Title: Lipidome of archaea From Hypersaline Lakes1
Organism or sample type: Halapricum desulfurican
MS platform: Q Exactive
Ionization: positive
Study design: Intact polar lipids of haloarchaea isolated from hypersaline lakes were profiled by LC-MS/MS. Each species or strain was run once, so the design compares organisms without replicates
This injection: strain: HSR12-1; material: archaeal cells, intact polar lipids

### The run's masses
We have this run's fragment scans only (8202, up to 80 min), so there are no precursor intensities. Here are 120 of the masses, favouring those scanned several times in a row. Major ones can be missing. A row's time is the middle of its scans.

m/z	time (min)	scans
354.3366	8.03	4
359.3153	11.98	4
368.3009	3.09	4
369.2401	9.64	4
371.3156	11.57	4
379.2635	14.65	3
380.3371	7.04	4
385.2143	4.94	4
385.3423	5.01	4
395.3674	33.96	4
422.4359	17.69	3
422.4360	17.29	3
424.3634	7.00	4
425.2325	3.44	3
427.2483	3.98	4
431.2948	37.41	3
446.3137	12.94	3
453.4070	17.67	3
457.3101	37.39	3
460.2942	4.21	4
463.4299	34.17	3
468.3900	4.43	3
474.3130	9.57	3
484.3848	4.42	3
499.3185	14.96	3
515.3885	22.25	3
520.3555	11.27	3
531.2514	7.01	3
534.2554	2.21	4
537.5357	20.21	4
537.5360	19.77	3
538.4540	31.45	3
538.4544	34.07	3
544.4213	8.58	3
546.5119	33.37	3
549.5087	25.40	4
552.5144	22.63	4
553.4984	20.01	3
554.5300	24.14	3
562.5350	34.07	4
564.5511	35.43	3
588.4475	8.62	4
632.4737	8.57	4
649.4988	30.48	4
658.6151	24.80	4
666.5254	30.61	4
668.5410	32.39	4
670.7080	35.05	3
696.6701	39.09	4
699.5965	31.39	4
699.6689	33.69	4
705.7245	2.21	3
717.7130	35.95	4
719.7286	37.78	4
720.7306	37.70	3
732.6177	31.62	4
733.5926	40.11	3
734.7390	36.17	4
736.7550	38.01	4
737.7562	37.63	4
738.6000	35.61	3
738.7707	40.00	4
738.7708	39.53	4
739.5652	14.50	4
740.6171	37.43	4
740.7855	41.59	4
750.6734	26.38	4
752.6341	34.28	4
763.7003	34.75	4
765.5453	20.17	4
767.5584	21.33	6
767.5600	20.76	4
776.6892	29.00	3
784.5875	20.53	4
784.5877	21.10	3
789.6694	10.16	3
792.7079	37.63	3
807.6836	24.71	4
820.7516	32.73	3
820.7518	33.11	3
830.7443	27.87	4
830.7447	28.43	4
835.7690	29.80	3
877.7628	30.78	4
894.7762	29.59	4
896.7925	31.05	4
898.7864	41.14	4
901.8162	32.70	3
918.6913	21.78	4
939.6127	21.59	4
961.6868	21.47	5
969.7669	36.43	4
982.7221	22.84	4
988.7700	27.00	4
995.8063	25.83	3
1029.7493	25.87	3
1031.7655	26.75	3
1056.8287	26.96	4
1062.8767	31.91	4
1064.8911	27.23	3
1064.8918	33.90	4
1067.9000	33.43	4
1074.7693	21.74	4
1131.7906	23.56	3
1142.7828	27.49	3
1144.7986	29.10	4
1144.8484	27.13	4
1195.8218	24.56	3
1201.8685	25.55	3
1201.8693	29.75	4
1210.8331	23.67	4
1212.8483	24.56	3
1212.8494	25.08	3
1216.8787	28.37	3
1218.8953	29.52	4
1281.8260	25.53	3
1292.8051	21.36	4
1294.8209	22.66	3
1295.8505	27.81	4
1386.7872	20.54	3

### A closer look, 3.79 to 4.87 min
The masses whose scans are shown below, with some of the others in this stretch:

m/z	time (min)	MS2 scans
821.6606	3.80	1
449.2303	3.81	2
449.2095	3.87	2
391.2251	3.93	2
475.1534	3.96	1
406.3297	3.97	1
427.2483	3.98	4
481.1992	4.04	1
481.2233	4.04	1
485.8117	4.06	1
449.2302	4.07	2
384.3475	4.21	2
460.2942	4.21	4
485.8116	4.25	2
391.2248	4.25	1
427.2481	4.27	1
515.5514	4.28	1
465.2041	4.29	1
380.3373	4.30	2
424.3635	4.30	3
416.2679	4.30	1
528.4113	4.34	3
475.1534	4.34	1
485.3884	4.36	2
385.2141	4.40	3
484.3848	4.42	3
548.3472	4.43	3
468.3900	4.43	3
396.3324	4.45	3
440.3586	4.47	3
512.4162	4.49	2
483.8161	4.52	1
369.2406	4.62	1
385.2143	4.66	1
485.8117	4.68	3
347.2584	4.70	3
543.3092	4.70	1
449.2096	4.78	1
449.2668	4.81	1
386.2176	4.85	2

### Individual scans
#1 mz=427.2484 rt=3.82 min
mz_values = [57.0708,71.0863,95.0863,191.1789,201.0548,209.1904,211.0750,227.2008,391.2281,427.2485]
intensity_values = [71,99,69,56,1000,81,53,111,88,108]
Ion formula C26H35O5+; adduct and structure open. Estimated probability 0.94.
Peaks:
  427.2485: precursor
  391.2281: C26H31O3+ loss of 2 H2O
  227.2008: C14H27O2+
  209.1904: C14H25O+
  201.0548: C12H9O3+
  95.0863: C7H11+
  71.0863: C5H11+
  57.0708: C4H9+

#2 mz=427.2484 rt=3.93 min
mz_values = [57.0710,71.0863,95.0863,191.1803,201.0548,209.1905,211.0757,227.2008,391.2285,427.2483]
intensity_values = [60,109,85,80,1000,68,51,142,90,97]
Ion formula C26H35O5+; adduct and structure open. Estimated probability 0.94.
Peaks:
  427.2483: precursor
  391.2285: C26H31O3+ loss of 2 H2O
  227.2008: C14H27O2+
  211.0757: C14H11O2+
  209.1905: C14H25O+
  201.0548: C12H9O3+
  191.1803: C14H23+
  95.0863: C7H11+
  71.0863: C5H11+
  57.0710: C4H9+

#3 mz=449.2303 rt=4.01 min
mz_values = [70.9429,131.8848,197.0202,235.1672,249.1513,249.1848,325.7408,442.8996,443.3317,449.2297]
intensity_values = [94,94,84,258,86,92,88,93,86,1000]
Ion formula C26H34NaO5+; adduct and structure open. This ion alone may not settle the call.

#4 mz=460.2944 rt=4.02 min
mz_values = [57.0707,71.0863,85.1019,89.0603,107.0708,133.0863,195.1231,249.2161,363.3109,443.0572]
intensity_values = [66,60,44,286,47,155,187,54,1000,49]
Ion formula C20H46NO8S+; adduct and structure open.

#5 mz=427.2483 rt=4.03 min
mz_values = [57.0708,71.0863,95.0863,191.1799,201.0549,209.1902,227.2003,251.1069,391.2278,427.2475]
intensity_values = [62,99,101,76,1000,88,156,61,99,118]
Ion formula C26H35O5+; adduct and structure open. Estimated probability 0.94.
Peaks:
  427.2475: precursor
  391.2278: C26H31O3+ loss of 2 H2O
  251.1069: C17H15O2+
  209.1902: C14H25O+
  201.0549: C12H9O3+
  191.1799: C14H23+
  95.0863: C7H11+
  71.0863: C5H11+
  57.0708: C4H9+

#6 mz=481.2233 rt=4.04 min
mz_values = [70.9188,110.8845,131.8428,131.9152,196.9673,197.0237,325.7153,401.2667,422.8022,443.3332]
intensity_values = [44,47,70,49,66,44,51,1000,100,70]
Ion formula C20H42KO8S+; adduct and structure open. This ion alone may not settle the call.

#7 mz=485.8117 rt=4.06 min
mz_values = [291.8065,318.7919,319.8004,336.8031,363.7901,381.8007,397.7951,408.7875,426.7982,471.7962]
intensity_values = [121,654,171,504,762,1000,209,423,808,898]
Reads as inorganic or metal-containing ion. Estimated probability 0.80.

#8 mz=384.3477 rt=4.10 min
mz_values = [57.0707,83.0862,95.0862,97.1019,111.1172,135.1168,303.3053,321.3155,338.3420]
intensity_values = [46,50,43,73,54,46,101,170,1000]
Ion formula C23H46NO3+; adduct and structure open.

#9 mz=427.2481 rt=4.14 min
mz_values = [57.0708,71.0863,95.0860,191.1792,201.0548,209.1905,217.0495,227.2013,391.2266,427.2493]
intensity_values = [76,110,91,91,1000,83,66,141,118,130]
Ion formula C26H35O5+; adduct and structure open. Estimated probability 0.94.
Peaks:
  427.2493: precursor
  227.2013: C14H27O2+
  209.1905: C14H25O+
  201.0548: C12H9O3+
  95.0860: C7H11+
  71.0863: C5H11+
  57.0708: C4H9+

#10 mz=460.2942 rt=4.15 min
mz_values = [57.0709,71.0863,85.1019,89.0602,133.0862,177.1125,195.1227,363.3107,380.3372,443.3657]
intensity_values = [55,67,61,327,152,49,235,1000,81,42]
Ion formula C20H46NO8S+; adduct and structure open.

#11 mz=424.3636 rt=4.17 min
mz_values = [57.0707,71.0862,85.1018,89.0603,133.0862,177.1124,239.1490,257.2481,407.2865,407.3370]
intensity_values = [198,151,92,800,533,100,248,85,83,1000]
Ion formula C22H50NO6+; adduct and structure open. Estimated probability 1.00. Class: Organooxygen compounds.
Peaks:
  85.1018: C6H13+
  71.0862: C5H11+
  57.0707: C4H9+

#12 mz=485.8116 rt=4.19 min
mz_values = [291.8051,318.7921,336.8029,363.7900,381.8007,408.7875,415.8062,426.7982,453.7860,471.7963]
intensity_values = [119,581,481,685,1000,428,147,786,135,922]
Reads as inorganic or metal-containing ion. Estimated probability 0.80.

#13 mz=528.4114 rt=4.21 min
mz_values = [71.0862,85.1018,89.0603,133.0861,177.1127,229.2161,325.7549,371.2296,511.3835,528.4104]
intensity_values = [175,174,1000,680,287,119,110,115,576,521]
C26H58NO9+; most likely C26H54O9 as [M+NH4]+. No structure assigned. Estimated probability 0.95.
Peaks:
  528.4104: precursor
  371.2296: C16H35O9+
  177.1127: C8H17O4+
  133.0861: C6H13O3+
  89.0603: C4H9O2+
  85.1018: C6H13+
  71.0862: C5H11+
Possible structures for C26H54O9 [M+NH4]+ (probability):
  0.53 CCCCCCCCCCOCCOCCOCCOCCOCCOCCOCCOCCO
  0.47 other

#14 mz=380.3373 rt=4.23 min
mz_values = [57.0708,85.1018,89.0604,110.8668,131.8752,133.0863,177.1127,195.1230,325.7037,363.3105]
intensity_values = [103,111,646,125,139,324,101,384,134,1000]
Ion formula C20H46NO5+; adduct and structure open. Estimated probability 1.00. Class: Organooxygen compounds.
Peaks:
  195.1230: C8H19O5+
  85.1018: C6H13+
  57.0708: C4H9+

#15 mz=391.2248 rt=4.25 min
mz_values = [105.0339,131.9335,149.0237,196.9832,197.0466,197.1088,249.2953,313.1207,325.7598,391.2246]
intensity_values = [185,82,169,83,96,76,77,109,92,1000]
By mass alone: 149.0237 C8H5O3+. Often a marker: 149.0237 (phthalate); isomers are possible. No confident formula. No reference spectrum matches.

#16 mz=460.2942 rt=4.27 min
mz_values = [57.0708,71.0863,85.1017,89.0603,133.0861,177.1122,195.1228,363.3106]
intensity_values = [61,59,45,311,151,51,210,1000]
Ion formula C20H46NO8S+; adduct and structure open.

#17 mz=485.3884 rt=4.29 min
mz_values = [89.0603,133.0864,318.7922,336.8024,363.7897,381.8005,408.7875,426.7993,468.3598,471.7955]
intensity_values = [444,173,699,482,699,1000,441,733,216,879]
Ion formula C24H54NO8+; adduct and structure open. The selected precursor is its M+1 isotope peak.

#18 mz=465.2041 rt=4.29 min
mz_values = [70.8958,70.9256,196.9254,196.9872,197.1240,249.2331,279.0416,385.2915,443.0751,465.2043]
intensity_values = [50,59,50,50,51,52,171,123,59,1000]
Ion formula probably C26H34KO5+. This ion alone may not settle the call.

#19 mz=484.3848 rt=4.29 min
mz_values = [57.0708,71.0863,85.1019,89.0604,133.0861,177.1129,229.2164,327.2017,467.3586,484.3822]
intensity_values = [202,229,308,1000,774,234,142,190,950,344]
Tentatively CCCCCCCCCCOCCOCCOCCOCCOCCOCCOCCO or a related isomer (C24H50O8, [M+NH4]+). Estimated probability 0.64. Class: Organooxygen compounds.
Peaks:
  484.3822: precursor
  467.3586: C24H51O8+ loss of NH3
  229.2164: C14H29O2+
  177.1129: C8H17O4+
  133.0861: C6H13O3+
  89.0604: C4H9O2+
  85.1019: C6H13+
  71.0863: C5H11+
  57.0708: C4H9+

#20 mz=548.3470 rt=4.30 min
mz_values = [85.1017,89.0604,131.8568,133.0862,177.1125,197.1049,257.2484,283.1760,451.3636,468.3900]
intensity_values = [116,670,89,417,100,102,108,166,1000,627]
Ion formula C24H54NO10S+; adduct and structure open. Estimated probability 0.97.
Peaks:
  283.1760: C12H27O7+
  257.2484: C16H33O2+
  197.1049: C10H15NO3+•
  177.1125: C8H17O4+
  133.0862: C6H13O3+
  89.0604: C4H9O2+
  85.1017: C6H13+

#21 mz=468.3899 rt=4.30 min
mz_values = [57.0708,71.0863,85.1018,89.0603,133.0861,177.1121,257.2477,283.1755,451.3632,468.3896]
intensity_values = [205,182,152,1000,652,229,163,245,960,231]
Tentatively Hexaethylene glycol monododecyl ether, CCCCCCCCCCCCOCCOCCOCCOCCOCCOCCO or a related isomer (C24H50O7, [M+NH4]+). Estimated probability 0.52. Class: Organooxygen compounds.
Peaks:
  468.3896: precursor
  283.1755: C12H27O7+
  85.1018: C6H13+
  71.0863: C5H11+
  57.0708: C4H9+
Possible structures for C24H50O7 [M+NH4]+ (probability):
  0.37 Hexaethylene glycol monododecyl ether, CCCCCCCCCCCCOCCOCCOCCOCCOCCOCCO
  0.63 other

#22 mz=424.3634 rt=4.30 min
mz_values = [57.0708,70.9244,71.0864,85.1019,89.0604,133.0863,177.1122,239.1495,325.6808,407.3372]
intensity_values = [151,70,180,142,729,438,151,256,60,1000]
Ion formula C22H50NO6+; adduct and structure open. Estimated probability 1.00. Class: Organooxygen compounds.
Peaks:
  239.1495: C10H23O6+
  85.1019: C6H13+
  71.0864: C5H11+
  57.0708: C4H9+

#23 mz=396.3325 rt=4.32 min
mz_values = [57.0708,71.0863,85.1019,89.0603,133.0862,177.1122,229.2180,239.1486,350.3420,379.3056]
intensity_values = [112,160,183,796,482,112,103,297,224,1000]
Ion formula probably C20H46NO6+. The call may need more than this one scan. Estimated probability 0.77.
Peaks:
  177.1122: C8H17O4+
  133.0862: C6H13O3+
  89.0603: C4H9O2+
  85.1019: C6H13+
  71.0863: C5H11+
  57.0708: C4H9+
Possible structures for C20H42O6 [M+NH4]+ (probability):
  0.40 2-[2-[2-[2-(2-decoxyethoxy)ethoxy]ethoxy]ethoxy]ethanol, CCCCCCCCCCOCCOCCOCCOCCOCCO
  0.05 CCCCC(C)CCCCOCCOCCOCCOCCOCCO
  0.03 CCCCCC(CCC)COCCOCCOCCOCCOCCO
  0.52 other

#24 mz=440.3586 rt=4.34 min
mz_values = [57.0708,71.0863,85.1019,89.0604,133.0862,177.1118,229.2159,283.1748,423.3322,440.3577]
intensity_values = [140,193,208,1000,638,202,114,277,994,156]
Tentatively CCCCCCCCCCOCCOCCOCCOCCOCCOCCO or a related isomer (C22H46O7, [M+NH4]+). Estimated probability 0.50. Class: Organooxygen compounds.
Peaks:
  440.3577: precursor
  133.0862: C6H13O3+
  89.0604: C4H9O2+
  85.1019: C6H13+
  71.0863: C5H11+
  57.0708: C4H9+

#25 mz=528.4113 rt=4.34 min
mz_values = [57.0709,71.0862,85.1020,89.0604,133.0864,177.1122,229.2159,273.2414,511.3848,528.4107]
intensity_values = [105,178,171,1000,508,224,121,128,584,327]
Tentatively CCCCCCCCCCOCCOCCOCCOCCOCCOCCOCCOCCO or a related isomer (C26H54O9, [M+NH4]+). Estimated probability 0.51. Class: Organooxygen compounds.
Peaks:
  528.4107: precursor
  177.1122: C8H17O4+
  133.0864: C6H13O3+
  89.0604: C4H9O2+
  85.1020: C6H13+
  71.0862: C5H11+
  57.0709: C4H9+

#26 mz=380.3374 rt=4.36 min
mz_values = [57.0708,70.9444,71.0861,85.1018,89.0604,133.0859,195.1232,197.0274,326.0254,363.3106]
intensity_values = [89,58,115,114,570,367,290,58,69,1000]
Ion formula C20H46NO5+; adduct and structure open. Estimated probability 1.00. Class: Organooxygen compounds.
Peaks:
  195.1232: C8H19O5+
  85.1018: C6H13+
  71.0861: C5H11+
  57.0708: C4H9+

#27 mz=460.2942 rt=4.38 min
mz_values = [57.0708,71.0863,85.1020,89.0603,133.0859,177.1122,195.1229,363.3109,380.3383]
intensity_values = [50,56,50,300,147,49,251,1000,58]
Ion formula C20H46NO8S+; adduct and structure open.

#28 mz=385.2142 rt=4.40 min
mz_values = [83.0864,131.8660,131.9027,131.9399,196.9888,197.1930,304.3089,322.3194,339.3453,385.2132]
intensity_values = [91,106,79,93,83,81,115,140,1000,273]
By mass alone: 83.0864 C6H11+. No confident formula. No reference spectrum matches.

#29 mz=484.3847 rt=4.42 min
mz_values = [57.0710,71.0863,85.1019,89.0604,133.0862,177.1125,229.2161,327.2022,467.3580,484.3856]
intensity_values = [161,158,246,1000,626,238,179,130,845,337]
Tentatively CCCCCCCCCCOCCOCCOCCOCCOCCOCCOCCO or a related isomer (C24H50O8, [M+NH4]+). Estimated probability 0.65. Class: Organooxygen compounds.
Peaks:
  484.3856: precursor
  327.2022: C14H31O8+
  177.1125: C8H17O4+
  133.0862: C6H13O3+
  89.0604: C4H9O2+
  85.1019: C6H13+
  71.0863: C5H11+
  57.0710: C4H9+

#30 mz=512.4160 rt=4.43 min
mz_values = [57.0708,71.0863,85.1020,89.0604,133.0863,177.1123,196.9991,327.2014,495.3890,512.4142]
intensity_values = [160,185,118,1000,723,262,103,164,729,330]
Tentatively Dodecylheptaglycol, CCCCCCCCCCCCOCCOCCOCCOCCOCCOCCOCCO or a related isomer (C26H54O8, [M+NH4]+). Estimated probability 0.52. Class: Organooxygen compounds.
Peaks:
  512.4142: precursor
  177.1123: C8H17O4+
  133.0863: C6H13O3+
  89.0604: C4H9O2+
  85.1020: C6H13+
  71.0863: C5H11+
  57.0708: C4H9+
Possible structures for C26H54O8 [M+NH4]+ (probability):
  0.48 Dodecylheptaglycol, CCCCCCCCCCCCOCCOCCOCCOCCOCCOCCOCCO
  0.52 other

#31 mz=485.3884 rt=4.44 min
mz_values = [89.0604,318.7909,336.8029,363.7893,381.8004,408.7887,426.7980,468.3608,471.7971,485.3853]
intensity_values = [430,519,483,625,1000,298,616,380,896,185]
Ion formula C24H54NO8+; adduct and structure open. The selected precursor is its M+1 isotope peak.

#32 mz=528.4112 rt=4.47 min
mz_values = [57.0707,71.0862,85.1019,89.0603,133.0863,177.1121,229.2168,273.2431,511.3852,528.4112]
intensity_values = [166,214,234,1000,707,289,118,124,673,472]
Tentatively CCCCCCCCCCOCCOCCOCCOCCOCCOCCOCCOCCO or a related isomer (C26H54O9, [M+NH4]+). Estimated probability 0.57. Class: Organooxygen compounds.
Peaks:
  528.4112: precursor
  511.3852: C26H55O9+ loss of NH3
  273.2431: C16H33O3+
  229.2168: C14H29O2+
  177.1121: C8H17O4+
  133.0863: C6H13O3+
  89.0603: C4H9O2+
  85.1019: C6H13+
  71.0862: C5H11+
  57.0707: C4H9+

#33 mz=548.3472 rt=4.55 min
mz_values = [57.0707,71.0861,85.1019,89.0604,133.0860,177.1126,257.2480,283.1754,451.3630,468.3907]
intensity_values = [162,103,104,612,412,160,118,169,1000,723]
Ion formula C24H54NO10S+; adduct and structure open.

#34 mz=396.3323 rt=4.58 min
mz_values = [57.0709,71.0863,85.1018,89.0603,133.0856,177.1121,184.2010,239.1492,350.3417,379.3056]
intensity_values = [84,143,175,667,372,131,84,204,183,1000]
C20H46NO6+; most likely C20H42O6 as [M+NH4]+. No structure assigned. Estimated probability 0.94. Class: Organooxygen compounds.
Peaks:
  239.1492: C10H23O6+
  177.1121: C8H17O4+
  133.0856: C6H13O3+
  89.0603: C4H9O2+
  85.1018: C6H13+
  71.0863: C5H11+
  57.0709: C4H9+
Possible structures for C20H42O6 [M+NH4]+ (probability):
  0.35 2-[2-[2-[2-(2-decoxyethoxy)ethoxy]ethoxy]ethoxy]ethanol, CCCCCCCCCCOCCOCCOCCOCCOCCO
  0.11 CC(C)CCCCCCCOCCOCCOCCOCCOCCO
  0.05 CCCCCCC(C)CCOCCOCCOCCOCCOCCO
  0.05 CCCCC(C)CCCCOCCOCCOCCOCCOCCO
  0.05 CCCCCCCC(C)COCCOCCOCCOCCOCCO
  0.39 other

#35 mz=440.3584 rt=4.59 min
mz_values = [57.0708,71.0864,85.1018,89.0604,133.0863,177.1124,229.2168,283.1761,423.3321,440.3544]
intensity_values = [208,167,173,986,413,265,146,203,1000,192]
C22H50NO7+; most likely C22H46O7 as [M+NH4]+. No structure assigned. Estimated probability 0.92.
Peaks:
  283.1761: C12H27O7+
  229.2168: C14H29O2+
  177.1124: C8H17O4+
  133.0863: C6H13O3+
  89.0604: C4H9O2+
  85.1018: C6H13+
  71.0864: C5H11+
  57.0708: C4H9+
Possible structures for C22H46O7 [M+NH4]+ (probability):
  0.42 CCCCCCCCCCOCCOCCOCCOCCOCCOCCO
  0.05 CCCCCCCCC(C)OCCOCCOCCOCCOCCOCCO (in silico)
  0.05 CCCCCC(CCC)COCCOCCOCCOCCOCCOCCO
  0.48 other

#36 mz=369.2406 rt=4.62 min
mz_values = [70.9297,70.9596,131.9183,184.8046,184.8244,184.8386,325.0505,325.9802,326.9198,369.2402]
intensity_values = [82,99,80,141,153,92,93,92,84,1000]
Ion formula C22H34NaO3+; adduct and structure open. This ion alone may not settle the call.

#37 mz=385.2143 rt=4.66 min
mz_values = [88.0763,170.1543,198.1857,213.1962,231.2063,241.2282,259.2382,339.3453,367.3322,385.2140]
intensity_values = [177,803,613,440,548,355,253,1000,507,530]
Ion formula C22H34KO3+; adduct and structure open. This ion alone may not settle the call. Much of the strong signal is not assigned to this ion.

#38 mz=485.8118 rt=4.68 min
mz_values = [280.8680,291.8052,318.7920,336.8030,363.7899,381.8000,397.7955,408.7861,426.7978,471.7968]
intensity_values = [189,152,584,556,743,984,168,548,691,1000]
Reads as inorganic or metal-containing ion. Estimated probability 0.80.

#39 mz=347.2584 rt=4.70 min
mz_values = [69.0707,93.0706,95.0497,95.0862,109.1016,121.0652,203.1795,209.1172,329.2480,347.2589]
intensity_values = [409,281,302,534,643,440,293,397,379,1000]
Ion formula C22H35O3+; adduct and structure open. Estimated probability 0.99.
Peaks:
  347.2589: precursor
  203.1795: C15H23+
  121.0652: C8H9O+
  109.1016: C8H13+
  95.0862: C7H11+
  95.0497: C6H7O+
  93.0706: C7H9+
  69.0707: C5H9+

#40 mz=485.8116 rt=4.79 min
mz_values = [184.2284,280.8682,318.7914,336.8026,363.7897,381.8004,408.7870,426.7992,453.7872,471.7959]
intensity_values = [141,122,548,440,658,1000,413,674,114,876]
Reads as inorganic or metal-containing ion. Estimated probability 0.80.

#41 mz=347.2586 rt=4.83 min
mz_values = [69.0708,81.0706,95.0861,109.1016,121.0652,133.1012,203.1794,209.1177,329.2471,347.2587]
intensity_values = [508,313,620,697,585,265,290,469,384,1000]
Ion formula C22H35O3+; adduct and structure open. Estimated probability 0.99.
Peaks:
  347.2587: precursor
  209.1177: C12H17O3+
  203.1794: C15H23+
  133.1012: C10H13+
  121.0652: C8H9O+
  109.1016: C8H13+
  95.0861: C7H11+
  81.0706: C6H9+
  69.0708: C5H9+

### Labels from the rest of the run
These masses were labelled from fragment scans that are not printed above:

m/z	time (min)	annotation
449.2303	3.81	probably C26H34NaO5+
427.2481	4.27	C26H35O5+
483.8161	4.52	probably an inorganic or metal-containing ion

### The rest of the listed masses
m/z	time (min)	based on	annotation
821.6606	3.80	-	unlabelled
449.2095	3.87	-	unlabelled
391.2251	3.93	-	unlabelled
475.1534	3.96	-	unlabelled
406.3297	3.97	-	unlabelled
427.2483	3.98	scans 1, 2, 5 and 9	C26H35O5+
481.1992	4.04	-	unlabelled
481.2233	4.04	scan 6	probably C20H42KO8S+
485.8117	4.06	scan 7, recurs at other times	probably an inorganic or metal-containing ion (perhaps background, or a peak's tail)
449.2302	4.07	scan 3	probably C26H34NaO5+
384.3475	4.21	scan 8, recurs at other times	probably C23H46NO3+ (perhaps background, or a peak's tail)
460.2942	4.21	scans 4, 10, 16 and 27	probably C20H46NO8S+
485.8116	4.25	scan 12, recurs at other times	probably an inorganic or metal-containing ion (perhaps background, or a peak's tail)
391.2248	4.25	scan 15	unlabelled
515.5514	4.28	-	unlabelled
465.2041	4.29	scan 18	tentatively C26H34KO5+
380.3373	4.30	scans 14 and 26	C20H46NO5+, in a PEG-type series, so probably a contaminant
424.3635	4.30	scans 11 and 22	C22H50NO6+, in a PEG-type series, so probably a contaminant
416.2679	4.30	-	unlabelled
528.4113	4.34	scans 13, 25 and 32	tentatively CCCCCCCCCCOCCOCCOCCOCCOCCOCCOCCOCCO or an isomer, C26H54O9 [M+NH4]+, usually a lab contaminant
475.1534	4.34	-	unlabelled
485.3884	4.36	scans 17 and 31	perhaps an isotope peak of C24H54NO8+
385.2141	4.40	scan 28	unlabelled
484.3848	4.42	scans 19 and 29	tentatively CCCCCCCCCCOCCOCCOCCOCCOCCOCCOCCO or an isomer, C24H50O8 [M+NH4]+, usually a lab contaminant
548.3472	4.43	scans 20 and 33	C24H54NO10S+
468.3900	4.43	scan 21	tentatively Hexaethylene glycol monododecyl ether or an isomer, C24H50O7 [M+NH4]+, usually a lab contaminant
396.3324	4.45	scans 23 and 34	probably C20H42O6 [M+NH4]+
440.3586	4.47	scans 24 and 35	tentatively CCCCCCCCCCOCCOCCOCCOCCOCCOCCO or an isomer, C22H46O7 [M+NH4]+, usually a lab contaminant
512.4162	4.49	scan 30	tentatively Dodecylheptaglycol or an isomer, C26H54O8 [M+NH4]+, usually a lab contaminant
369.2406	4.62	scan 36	probably C22H34NaO3+
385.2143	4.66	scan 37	probably C22H34KO3+ (the spectrum may be mixed)
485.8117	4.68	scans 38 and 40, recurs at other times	probably an inorganic or metal-containing ion (perhaps background, or a peak's tail)
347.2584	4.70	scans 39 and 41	C22H35O3+
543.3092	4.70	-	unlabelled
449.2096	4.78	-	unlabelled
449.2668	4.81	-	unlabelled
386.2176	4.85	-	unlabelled